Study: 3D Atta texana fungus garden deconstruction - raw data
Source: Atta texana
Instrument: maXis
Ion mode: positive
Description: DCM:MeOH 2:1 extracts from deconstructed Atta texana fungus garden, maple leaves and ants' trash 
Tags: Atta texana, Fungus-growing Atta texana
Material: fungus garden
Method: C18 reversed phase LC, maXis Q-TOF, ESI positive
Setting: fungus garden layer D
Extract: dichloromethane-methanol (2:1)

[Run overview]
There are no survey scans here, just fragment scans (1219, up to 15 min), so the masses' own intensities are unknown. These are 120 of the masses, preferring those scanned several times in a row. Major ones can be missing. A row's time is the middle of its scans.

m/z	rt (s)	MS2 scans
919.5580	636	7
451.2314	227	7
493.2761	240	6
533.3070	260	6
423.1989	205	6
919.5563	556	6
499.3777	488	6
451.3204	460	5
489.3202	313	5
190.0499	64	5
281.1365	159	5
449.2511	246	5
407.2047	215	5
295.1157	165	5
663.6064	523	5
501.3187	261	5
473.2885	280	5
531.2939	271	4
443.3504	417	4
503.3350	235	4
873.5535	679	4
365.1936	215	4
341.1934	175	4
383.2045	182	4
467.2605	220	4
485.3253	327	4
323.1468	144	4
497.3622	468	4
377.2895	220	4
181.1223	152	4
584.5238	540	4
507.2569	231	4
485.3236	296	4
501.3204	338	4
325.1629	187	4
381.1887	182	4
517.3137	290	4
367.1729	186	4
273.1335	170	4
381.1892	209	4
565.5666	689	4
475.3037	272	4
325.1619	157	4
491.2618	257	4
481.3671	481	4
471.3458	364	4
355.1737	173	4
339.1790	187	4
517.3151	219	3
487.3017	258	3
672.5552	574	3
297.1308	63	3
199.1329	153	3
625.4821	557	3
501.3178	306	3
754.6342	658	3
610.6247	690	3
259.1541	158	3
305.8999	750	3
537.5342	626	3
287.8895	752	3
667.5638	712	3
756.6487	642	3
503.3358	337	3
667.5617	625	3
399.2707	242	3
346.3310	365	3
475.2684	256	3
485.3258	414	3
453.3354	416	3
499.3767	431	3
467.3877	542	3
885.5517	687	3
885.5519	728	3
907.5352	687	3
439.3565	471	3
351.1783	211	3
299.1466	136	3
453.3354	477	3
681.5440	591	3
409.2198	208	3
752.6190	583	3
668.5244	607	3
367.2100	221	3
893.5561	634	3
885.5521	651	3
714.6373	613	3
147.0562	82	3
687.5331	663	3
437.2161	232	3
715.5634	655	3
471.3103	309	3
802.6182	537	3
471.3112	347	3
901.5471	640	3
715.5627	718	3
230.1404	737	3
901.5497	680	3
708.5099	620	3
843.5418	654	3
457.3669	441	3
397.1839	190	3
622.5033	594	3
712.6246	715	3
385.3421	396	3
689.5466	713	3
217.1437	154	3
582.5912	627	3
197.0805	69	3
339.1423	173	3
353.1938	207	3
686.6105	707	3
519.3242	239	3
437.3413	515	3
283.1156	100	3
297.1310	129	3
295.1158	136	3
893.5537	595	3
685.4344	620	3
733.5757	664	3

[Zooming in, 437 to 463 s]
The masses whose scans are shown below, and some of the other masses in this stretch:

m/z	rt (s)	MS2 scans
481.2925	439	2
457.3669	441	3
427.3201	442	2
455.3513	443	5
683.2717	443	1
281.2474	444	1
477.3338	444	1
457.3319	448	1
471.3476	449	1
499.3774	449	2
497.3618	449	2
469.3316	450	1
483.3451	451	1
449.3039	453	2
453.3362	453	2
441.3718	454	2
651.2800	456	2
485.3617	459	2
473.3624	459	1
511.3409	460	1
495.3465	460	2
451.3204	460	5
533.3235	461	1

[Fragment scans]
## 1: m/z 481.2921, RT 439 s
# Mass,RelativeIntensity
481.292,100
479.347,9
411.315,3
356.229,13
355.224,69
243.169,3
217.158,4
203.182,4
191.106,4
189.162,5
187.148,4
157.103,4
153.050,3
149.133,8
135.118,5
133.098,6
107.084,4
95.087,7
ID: Composition C28H42NaO5+; not identified further. This ion alone may not settle the call. (p = 0.91).
Annotated peaks: 481.292 C28H42NaO5+ precursor; 355.224 C21H32NaO3+; 217.158 C15H21O+; 191.106 C12H15O2+; 187.148 C14H19+; 149.133 C11H17+

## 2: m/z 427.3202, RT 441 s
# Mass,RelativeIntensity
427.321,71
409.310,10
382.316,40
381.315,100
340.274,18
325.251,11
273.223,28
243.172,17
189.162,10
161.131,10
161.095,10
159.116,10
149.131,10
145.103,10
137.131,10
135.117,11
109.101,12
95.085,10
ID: Ion C28H43O3+, likely [M+H]+ of C28H42O3; structure open. (p = 0.93).
Annotated peaks: 427.321 C28H43O3+ precursor; 409.310 C28H41O2+ (H2O lost); 381.315 C27H41O+ (CH2O2 lost); 340.274 C24H36O+•; 325.251 C23H33O+; 161.131 C12H17+; 161.095 C11H13O+; 159.116 C12H15+; 149.131 C11H17+; 109.101 C8H13+; 95.085 C7H11+
Ranked candidates for C28H42O3 [M+H]+: CC1(C)CCCC2(C)C1CCC1(C)C3CCC4(C)CCC(C(=O)O)CC4C3=CC(=O)C12, p=31%; something else, p=69%

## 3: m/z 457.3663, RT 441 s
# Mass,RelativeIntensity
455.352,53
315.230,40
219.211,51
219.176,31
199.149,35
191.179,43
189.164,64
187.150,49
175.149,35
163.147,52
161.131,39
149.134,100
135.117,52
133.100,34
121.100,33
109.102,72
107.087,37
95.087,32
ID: Composition C30H49O3+; not identified further.

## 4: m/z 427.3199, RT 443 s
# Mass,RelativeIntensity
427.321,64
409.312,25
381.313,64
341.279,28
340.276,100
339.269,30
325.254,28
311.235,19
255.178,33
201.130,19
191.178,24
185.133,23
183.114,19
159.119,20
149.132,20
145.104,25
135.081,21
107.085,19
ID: Composition C28H43O3+; not identified further.

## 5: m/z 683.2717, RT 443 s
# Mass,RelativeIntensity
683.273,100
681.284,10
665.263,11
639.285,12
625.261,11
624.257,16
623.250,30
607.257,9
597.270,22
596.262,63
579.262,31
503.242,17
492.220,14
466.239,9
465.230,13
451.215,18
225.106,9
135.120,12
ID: Mass differences fit H2O to 665.263, CO2 to 639.285, C2H4O2 to 623.250, C3H2O3 to 597.270.

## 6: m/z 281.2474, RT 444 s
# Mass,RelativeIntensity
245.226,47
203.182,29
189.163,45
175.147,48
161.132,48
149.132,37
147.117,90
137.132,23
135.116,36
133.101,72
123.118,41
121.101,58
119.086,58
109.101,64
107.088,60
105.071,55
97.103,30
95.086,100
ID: Composition C18H33O2+; not identified further. This scan alone may not settle the call. (p = 0.98).
Annotated peaks: 245.226 C18H29+ (2 H2O lost); 149.132 C11H17+; 137.132 C10H17+; 123.118 C9H15+; 119.086 C9H11+; 109.101 C8H13+; 95.086 C7H11+

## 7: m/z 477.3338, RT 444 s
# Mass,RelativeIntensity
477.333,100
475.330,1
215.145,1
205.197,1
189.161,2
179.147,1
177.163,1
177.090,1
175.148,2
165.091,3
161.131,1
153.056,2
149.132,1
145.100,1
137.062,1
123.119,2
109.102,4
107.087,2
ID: Ion formula probably C30H46NaO3+.

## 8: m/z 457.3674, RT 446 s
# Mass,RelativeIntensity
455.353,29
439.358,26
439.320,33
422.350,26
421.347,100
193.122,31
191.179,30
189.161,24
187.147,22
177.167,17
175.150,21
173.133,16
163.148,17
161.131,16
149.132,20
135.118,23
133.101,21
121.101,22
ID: Composition C30H49O3+; not identified further. (p = 1.00).
Annotated peaks: 439.358 C30H47O2+ (H2O lost); 421.347 C30H45O+ (2 H2O lost); 193.122 C12H17O2+; 191.179 C14H23+; 173.133 C13H17+; 163.148 C12H19+; 161.131 C12H17+; 149.132 C11H17+

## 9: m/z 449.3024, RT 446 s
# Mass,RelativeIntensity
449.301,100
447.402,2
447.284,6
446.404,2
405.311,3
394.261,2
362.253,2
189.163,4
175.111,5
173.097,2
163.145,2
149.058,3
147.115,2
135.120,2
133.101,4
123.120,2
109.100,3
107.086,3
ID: Composition C28H42NaO3+; not identified further. This ion alone may not settle the call. (p = 0.91).
Annotated peaks: 449.301 C28H42NaO3+ precursor; 405.311 C27H42NaO+ (CO2 lost); 189.163 C14H21+; 175.111 C12H15O+; 149.058 C7H10NaO2+; 109.100 C8H13+; 107.086 C8H11+

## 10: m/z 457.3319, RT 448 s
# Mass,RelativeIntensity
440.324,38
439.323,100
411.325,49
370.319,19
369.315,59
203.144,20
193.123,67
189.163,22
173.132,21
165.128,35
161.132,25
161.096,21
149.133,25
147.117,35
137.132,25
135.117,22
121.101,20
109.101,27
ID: Mass differences fit H2O to 439.323. Fragments with one fitting formula: 173.132 C13H17+, 165.128 C11H17O+, 161.132 C12H17+, 149.133 C11H17+, 137.132 C10H17+, 109.101 C8H13+.

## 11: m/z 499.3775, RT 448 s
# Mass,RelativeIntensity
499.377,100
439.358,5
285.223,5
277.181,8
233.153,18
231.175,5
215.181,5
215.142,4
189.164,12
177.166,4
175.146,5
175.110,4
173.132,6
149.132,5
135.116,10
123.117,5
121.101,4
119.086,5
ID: Composition C32H51O4+; not identified further. (p = 1.00). Class: Prenol lipids.
Annotated peaks: 499.377 C32H51O4+ precursor; 439.358 C30H47O2+ (C2H4O2 lost); 277.181 C17H25O3+; 233.153 C15H21O2+; 231.175 C16H23O+; 215.142 C15H19O+; 189.164 C14H21+; 173.132 C13H17+; 149.132 C11H17+; 123.117 C9H15+; 119.086 C9H11+

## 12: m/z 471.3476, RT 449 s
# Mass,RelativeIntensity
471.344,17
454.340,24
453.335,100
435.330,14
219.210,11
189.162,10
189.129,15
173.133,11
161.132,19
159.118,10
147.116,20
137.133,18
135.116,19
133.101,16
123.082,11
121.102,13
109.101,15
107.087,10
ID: Composition C30H47O4+; not identified further. (p = 0.99).
Annotated peaks: 453.335 C30H45O3+ (H2O lost); 219.210 C16H27+; 173.133 C13H17+; 161.132 C12H17+; 159.118 C12H15+; 137.133 C10H17+; 109.101 C8H13+

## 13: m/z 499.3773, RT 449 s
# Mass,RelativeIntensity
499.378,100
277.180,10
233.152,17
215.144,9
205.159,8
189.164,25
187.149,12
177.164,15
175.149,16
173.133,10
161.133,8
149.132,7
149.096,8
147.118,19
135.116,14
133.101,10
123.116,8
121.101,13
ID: Composition C32H51O4+; not identified further. (p = 1.00). Class: Prenol lipids.
Annotated peaks: 499.378 C32H51O4+ precursor; 277.180 C17H25O3+; 215.144 C15H19O+; 205.159 C14H21O+; 189.164 C14H21+; 177.164 C13H21+; 175.149 C13H19+; 173.133 C13H17+; 161.133 C12H17+; 149.132 C11H17+; 149.096 C10H13O+; 123.116 C9H15+

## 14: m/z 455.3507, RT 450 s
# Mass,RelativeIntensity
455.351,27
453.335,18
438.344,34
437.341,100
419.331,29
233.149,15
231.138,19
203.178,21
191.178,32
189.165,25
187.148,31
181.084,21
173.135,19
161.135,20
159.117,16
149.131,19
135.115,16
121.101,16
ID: Composition C30H47O3+; not identified further. (p = 1.00).
Annotated peaks: 455.351 C30H47O3+ precursor; 437.341 C30H45O2+ (H2O lost); 419.331 C30H43O+ (2 H2O lost); 231.138 C15H19O2+; 187.148 C14H19+; 159.117 C12H15+; 149.131 C11H17+
Ranked candidates for C30H46O3 [M+H]+: Abruslactone A, CC12CC(OC1=O)C1(C)CCC3(C)C(=CCC4C5(C)CCC(O)C(C)(C)C5CCC43C)C1C2, p=20%; 3-Hydroxy-11-ursen-28,13-olide, CC1CCC23CCC4(C)C5(C)CCC6C(C)(C)C(O)CCC6(C)C5C=CC4(OC2=O)C3C1C, p=5%; something else, p=75%

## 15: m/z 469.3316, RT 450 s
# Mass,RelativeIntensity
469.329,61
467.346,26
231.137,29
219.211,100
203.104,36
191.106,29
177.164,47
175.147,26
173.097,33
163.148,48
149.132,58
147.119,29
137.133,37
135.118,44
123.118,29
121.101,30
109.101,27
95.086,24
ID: Ion C30H45O4+, likely [M+H]+ of C30H44O4; structure open. This scan alone may not settle the call. (p = 0.76).
Annotated peaks: 469.329 C30H45O4+ precursor; 231.137 C15H19O2+; 219.211 C16H27+; 191.106 C12H15O2+; 177.164 C13H21+; 175.147 C13H19+; 173.097 C12H13O+; 163.148 C12H19+; 149.132 C11H17+; 137.133 C10H17+; 123.118 C9H15+; 109.101 C8H13+; 95.086 C7H11+

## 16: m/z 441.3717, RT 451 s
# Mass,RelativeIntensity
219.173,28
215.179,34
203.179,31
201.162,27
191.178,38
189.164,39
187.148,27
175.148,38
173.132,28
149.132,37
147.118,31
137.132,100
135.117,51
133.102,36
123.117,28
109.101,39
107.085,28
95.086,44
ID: Composition C30H49O2+; not identified further. (p = 0.98). Class: Prenol lipids. This scan alone may not settle the call.
Annotated peaks: 219.173 C15H23O+; 215.179 C16H23+; 203.179 C15H23+; 189.164 C14H21+; 187.148 C14H19+; 175.148 C13H19+; 173.132 C13H17+; 149.132 C11H17+; 137.132 C10H17+; 123.117 C9H15+; 109.101 C8H13+; 107.085 C8H11+; 95.086 C7H11+

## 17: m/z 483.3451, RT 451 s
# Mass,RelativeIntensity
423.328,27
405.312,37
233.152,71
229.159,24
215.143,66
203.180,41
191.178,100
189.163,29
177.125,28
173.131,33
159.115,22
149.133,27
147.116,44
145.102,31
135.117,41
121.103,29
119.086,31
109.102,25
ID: Composition C31H47O4+; not identified further.

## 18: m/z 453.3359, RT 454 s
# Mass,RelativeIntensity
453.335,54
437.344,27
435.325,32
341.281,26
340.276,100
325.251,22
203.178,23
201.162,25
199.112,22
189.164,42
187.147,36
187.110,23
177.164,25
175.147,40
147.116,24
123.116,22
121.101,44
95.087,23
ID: Composition C30H45O3+; not identified further. (p = 0.99).
Annotated peaks: 453.335 C30H45O3+ precursor; 435.325 C30H43O2+ (H2O lost); 340.276 C24H36O+•; 325.251 C23H33O+; 199.112 C14H15O+; 189.164 C14H21+; 187.147 C14H19+; 177.164 C13H21+

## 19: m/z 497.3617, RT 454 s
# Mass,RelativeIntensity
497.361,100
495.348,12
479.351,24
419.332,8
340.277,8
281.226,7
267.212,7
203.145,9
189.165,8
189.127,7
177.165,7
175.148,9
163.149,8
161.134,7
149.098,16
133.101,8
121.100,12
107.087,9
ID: Composition C32H49O4+; not identified further.

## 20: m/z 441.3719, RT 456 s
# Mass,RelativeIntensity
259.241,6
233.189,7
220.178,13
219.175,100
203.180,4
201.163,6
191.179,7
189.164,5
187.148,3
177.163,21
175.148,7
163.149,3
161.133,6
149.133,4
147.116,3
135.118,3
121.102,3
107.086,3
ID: Ion C30H49O2+, likely [M+H]+ of C30H48O2; structure open. (p = 0.99).
Annotated peaks: 259.241 C19H31+; 233.189 C16H25O+; 219.175 C15H23O+; 203.180 C15H23+; 201.163 C15H21+; 191.179 C14H23+; 189.164 C14H21+; 177.163 C13H21+; 175.148 C13H19+; 161.133 C12H17+; 149.133 C11H17+

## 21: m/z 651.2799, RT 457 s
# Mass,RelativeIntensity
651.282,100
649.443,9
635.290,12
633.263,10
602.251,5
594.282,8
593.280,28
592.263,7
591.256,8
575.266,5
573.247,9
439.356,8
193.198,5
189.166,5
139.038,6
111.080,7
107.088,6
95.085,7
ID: Ion formula probably C37H39N4O7+.

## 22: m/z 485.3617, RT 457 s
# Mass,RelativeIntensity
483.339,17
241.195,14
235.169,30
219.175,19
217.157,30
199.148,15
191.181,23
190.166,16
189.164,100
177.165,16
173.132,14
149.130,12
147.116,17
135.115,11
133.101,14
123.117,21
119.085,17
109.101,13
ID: Composition C31H49O4+; not identified further. (p = 1.00). Class: Prenol lipids.
Annotated peaks: 241.195 C18H25+; 235.169 C15H23O2+; 219.175 C15H23O+; 199.148 C15H19+; 189.164 C14H21+; 173.132 C13H17+; 123.117 C9H15+; 119.085 C9H11+; 109.101 C8H13+

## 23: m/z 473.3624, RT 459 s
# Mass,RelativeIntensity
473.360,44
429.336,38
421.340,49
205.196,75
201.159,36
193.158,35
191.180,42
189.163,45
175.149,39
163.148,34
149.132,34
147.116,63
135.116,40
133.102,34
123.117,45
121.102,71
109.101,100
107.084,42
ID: Composition C30H49O4+; not identified further. (p = 0.99). Class: Prenol lipids.
Annotated peaks: 473.360 C30H49O4+ precursor; 429.336 C28H45O3+ (C2H4O lost); 205.196 C15H25+; 193.158 C13H21O+; 191.180 C14H23+; 175.149 C13H19+; 163.148 C12H19+; 149.132 C11H17+; 123.117 C9H15+; 109.101 C8H13+
Ranked candidates for C30H48O4 [M+H]+: CC1C2C3CCC4C5(C)CCC(O)C(C)(C)C5CCC4(C)C3(C)CCC23CC(O)C1(C)OC3=O, p=4%; Echinocystic acid, CC1(C)CCC2(C(=O)O)C(O)CC3(C)C(=CCC4C5(C)CCC(O)C(C)(C)C5CCC43C)C2C1, p=4%; Triptotriterpenic acid A, CC1(C(=O)O)CC(O)C2(C)CCC3(C)C(=CCC4C5(C)CCC(O)C(C)(C)C5CCC43C)C2C1, p=4%; something else, p=88%

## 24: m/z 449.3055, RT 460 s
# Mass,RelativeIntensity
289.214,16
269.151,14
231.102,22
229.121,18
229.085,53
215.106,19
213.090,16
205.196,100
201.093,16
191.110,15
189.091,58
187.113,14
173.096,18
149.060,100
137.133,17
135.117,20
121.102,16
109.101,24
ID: Fragments with one fitting formula: 137.133 C10H17+, 109.101 C8H13+.

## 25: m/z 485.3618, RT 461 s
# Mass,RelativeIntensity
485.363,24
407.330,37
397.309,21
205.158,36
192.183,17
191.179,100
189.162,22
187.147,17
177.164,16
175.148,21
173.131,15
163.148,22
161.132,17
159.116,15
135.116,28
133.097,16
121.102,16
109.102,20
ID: Composition C31H49O4+; not identified further. (p = 1.00).
Annotated peaks: 485.363 C31H49O4+ precursor; 407.330 C29H43O+ (C2H6O3 lost); 397.309 C27H41O2+ (C4H8O2 lost); 205.158 C14H21O+; 191.179 C14H23+; 187.147 C14H19+; 177.164 C13H21+; 175.148 C13H19+; 163.148 C12H19+; 161.132 C12H17+; 109.102 C8H13+

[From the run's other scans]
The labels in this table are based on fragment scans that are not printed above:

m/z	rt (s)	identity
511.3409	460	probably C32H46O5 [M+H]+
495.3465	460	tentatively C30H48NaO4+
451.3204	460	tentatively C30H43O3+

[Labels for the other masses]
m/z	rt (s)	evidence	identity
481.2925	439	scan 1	probably C28H42NaO5+
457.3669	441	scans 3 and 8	probably C30H49O3+
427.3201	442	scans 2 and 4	probably C28H42O3 [M+H]+
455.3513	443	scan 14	C30H47O3+
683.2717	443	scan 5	no label
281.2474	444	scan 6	probably C18H33O2+
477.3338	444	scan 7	tentatively C30H46NaO3+
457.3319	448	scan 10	no label
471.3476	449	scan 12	C30H47O4+
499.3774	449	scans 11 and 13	C32H51O4+
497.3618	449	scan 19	probably C32H49O4+
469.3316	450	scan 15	probably C30H44O4 [M+H]+
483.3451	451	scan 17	probably C31H47O4+
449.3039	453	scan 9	probably C28H42NaO3+
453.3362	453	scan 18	C30H45O3+
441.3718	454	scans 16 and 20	probably C30H48O2 [M+H]+
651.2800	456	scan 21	tentatively C37H39N4O7+
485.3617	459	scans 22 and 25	C31H49O4+
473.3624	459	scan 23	C30H49O4+
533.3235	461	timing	probably [M+Na]+ of the molecule that gives 511.3409 (C32H46O5)

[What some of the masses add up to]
- At 460 s, 2 masses probably come from one molecule, C32H46O5: 511.3409 [M+H]+ and 533.3235 [M+Na]+.